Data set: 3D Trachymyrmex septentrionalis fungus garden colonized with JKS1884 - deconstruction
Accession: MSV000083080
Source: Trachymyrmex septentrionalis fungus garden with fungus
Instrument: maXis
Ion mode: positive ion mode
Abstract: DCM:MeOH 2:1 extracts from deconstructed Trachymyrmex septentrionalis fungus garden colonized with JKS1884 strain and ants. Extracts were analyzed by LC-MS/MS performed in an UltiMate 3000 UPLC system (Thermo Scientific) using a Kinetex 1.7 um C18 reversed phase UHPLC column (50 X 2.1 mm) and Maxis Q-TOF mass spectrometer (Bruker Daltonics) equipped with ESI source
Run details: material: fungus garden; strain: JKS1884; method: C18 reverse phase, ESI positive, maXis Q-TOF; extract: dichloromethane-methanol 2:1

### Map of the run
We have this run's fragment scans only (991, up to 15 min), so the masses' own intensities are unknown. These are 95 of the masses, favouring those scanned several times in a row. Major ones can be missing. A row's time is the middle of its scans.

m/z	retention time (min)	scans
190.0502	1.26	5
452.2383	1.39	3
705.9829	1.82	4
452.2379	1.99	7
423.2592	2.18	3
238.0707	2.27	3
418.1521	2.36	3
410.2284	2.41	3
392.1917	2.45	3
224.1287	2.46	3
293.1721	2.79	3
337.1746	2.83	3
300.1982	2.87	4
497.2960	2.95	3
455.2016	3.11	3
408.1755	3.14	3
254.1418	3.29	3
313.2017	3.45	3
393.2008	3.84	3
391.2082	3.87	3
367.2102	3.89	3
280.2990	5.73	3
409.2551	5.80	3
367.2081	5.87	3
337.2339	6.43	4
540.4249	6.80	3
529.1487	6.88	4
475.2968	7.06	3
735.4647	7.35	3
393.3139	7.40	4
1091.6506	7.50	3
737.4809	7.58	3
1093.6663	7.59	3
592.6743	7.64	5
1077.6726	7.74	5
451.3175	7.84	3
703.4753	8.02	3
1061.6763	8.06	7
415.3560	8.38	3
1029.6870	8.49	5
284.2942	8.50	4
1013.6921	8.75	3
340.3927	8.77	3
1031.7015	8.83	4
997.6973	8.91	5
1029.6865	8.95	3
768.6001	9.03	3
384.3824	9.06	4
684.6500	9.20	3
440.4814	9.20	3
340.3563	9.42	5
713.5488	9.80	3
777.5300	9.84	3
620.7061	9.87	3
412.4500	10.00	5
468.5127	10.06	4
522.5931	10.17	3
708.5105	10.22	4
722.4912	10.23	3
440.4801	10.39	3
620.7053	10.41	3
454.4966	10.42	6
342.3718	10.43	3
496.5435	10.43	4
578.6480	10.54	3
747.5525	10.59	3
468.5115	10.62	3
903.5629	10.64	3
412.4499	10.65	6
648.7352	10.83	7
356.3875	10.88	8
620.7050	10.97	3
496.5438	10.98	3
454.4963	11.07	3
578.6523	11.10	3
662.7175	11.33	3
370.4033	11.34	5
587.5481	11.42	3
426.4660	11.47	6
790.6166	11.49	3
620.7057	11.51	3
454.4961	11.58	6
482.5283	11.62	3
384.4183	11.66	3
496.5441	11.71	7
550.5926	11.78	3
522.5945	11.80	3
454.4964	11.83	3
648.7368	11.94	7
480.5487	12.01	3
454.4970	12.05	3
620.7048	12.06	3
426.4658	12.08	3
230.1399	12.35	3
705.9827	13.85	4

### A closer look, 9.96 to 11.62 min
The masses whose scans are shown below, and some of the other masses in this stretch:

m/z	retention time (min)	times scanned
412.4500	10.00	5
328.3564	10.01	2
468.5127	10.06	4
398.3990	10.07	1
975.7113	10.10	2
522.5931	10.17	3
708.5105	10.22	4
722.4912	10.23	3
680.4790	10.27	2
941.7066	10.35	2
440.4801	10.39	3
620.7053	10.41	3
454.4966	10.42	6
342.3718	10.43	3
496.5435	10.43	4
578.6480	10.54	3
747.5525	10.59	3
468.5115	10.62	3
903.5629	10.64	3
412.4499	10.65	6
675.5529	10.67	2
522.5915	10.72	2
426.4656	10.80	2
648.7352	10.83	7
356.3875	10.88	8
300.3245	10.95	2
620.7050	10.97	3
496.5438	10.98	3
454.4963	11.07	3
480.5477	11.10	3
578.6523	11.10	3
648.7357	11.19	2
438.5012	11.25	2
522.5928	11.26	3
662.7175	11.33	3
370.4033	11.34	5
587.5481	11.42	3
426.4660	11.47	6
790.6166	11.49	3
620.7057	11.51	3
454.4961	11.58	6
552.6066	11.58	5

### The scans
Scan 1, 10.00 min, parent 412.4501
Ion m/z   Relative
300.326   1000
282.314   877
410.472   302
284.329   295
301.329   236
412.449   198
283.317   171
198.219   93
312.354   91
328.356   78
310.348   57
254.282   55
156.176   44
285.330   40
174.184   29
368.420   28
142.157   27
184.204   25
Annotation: The ion is C27H58NO+. A better scan would help confirm this.

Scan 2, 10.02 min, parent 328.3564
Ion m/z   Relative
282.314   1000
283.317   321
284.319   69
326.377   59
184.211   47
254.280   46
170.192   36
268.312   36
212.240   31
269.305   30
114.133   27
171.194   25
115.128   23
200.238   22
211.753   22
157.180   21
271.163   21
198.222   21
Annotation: The ion is C21H46NO+. A better scan would help confirm this.

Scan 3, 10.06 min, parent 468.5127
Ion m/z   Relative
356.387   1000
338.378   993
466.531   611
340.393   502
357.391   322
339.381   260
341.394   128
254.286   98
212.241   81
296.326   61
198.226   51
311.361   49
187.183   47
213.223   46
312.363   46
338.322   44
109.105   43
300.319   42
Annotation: Best ion formula, uncertain: C31H66NO+.

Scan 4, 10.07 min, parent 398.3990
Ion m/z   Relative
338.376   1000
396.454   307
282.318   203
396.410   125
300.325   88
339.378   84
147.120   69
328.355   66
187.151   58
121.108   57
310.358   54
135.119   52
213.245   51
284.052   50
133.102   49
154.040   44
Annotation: Best ion formula, uncertain: C25H52NO2+.

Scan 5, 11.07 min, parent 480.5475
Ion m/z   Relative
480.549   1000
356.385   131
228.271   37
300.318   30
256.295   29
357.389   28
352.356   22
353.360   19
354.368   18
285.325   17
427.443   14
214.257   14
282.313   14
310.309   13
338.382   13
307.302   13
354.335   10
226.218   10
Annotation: Best ion formula, uncertain: C33H70N+. A better scan would help confirm this.

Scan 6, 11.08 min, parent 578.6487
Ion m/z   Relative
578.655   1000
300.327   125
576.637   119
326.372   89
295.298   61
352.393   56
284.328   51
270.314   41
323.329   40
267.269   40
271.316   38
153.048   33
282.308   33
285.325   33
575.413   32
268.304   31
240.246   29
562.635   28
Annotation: No confident match or formula.

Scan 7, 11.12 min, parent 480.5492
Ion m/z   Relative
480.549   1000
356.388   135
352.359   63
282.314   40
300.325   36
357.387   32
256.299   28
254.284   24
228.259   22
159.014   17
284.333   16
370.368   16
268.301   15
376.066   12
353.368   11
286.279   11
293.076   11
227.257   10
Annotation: Best ion formula, uncertain: C33H70N+. A better scan would help confirm this.

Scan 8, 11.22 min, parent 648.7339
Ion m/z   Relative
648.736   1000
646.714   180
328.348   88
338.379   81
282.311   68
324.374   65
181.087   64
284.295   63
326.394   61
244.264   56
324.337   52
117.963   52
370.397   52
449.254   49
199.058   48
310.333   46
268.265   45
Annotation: Best ion formula, uncertain: C45H94N+. A better scan would help confirm this.

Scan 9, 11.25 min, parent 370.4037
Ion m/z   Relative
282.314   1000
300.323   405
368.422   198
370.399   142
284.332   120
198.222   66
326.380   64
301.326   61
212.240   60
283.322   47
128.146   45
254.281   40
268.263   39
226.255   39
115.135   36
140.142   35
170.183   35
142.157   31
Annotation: The ion is C24H52NO+. A better scan would help confirm this.

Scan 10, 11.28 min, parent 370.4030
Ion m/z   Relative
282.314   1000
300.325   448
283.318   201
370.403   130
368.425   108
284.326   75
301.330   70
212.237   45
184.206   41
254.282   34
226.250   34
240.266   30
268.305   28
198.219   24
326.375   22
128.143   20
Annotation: Best ion formula, uncertain: C24H52NO+. A better scan would help confirm this.

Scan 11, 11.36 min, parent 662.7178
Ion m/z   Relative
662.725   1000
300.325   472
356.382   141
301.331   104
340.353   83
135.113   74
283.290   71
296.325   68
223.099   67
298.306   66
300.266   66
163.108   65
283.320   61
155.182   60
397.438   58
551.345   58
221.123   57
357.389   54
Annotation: Small ions: 163.108 C6H15N2O3+, 135.113 C5H15N2O2+.

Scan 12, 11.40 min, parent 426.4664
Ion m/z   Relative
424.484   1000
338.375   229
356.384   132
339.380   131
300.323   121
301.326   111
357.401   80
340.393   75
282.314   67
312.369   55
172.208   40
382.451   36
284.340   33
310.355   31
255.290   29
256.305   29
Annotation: Best ion formula, uncertain: C28H60NO+. A better scan would help confirm this. Some main peaks are unassigned, so the spectrum may be mixed.

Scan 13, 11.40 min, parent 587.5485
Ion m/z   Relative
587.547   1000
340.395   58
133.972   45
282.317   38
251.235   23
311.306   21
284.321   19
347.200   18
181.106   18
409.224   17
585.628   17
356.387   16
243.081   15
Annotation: [M+Na]+ of C36H72N2O2; a weak lead is N-[2-(hexadecanoylamino)ethyl]octadecanamide, CCCCCCCCCCCCCCCCCC(=O)NCCNC(=O)CCCCCCCCCCCCCCC or something close to it. Another ion of the same compound would help confirm this.
Peak assignments: 587.547 = C36H72N2NaO2+ precursor; 356.387 = C23H50NO+; 340.395 = C23H50N+; 311.306 = C19H39N2O+; 282.317 = C19H40N+; 251.235 = C15H32NaO+

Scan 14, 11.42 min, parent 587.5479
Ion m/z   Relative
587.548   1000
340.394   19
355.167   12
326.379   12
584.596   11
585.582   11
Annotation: The ion is C36H72N2NaO2+. Another ion of the same compound would help confirm this.

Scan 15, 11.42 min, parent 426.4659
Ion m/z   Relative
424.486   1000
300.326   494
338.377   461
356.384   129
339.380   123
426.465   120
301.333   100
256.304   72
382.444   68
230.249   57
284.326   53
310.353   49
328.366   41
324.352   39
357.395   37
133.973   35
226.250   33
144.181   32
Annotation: Best ion formula, uncertain: C28H60NO+. A better scan would help confirm this.

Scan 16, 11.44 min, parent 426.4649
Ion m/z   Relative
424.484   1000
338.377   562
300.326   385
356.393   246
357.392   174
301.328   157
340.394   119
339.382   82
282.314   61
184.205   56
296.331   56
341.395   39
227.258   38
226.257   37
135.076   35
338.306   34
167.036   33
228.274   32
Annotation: Best ion formula, uncertain: C28H60NO+. A better scan would help confirm this. Some main peaks are unassigned, so the spectrum may be mixed.

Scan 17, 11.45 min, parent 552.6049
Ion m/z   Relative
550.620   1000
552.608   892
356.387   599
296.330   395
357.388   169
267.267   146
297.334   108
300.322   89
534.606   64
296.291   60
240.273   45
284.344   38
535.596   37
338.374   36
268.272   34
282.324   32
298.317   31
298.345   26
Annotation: Best ion formula, uncertain: C37H78NO+.

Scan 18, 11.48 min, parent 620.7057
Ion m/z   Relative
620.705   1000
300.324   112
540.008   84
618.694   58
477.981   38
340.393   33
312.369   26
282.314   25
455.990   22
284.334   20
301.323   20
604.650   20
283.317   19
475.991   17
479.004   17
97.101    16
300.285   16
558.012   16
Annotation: Reads as inorganic or metal-containing ion. A better scan would help confirm this.

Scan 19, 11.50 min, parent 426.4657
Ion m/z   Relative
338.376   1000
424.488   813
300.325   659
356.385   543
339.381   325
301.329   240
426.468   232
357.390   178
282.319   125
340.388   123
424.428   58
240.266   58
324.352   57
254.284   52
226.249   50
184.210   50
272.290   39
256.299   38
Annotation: Best ion formula, uncertain: C28H60NO+. A better scan would help confirm this.

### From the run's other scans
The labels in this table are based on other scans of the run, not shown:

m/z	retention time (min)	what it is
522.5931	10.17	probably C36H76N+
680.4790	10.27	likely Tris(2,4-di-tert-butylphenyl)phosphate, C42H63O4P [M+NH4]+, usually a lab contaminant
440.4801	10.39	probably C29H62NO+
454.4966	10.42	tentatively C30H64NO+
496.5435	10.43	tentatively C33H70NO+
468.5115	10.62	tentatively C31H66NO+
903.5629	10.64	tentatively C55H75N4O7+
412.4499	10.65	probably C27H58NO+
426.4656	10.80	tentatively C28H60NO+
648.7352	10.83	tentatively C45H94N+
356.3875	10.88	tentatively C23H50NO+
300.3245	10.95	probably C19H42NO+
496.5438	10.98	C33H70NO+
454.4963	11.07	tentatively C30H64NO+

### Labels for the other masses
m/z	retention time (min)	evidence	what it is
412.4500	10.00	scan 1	probably C27H58NO+
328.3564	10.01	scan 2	probably C21H46NO+
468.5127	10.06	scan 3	tentatively C31H66NO+
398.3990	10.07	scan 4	tentatively C25H52NO2+
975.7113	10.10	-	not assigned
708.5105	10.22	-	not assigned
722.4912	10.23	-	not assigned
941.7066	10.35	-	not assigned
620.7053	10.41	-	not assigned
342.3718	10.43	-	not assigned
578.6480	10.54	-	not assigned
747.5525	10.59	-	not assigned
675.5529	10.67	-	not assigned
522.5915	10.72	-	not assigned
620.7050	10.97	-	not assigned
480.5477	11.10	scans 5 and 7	tentatively C33H70N+
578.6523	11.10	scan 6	not assigned
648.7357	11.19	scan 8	tentatively C45H94N+
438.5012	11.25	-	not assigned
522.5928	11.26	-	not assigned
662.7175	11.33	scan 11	not assigned
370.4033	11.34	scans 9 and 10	probably C24H52NO+
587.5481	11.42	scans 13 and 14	tentatively N-[2-(hexadecanoylamino)ethyl]octadecanamide or an isomer, C36H72N2O2 [M+Na]+, usually a lab contaminant
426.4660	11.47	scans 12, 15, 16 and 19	tentatively C28H60NO+ (the spectrum may be mixed)
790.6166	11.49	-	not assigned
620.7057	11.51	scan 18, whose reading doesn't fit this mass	not assigned
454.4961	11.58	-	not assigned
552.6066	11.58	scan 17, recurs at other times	tentatively C37H78NO+ (perhaps background, or a peak's tail)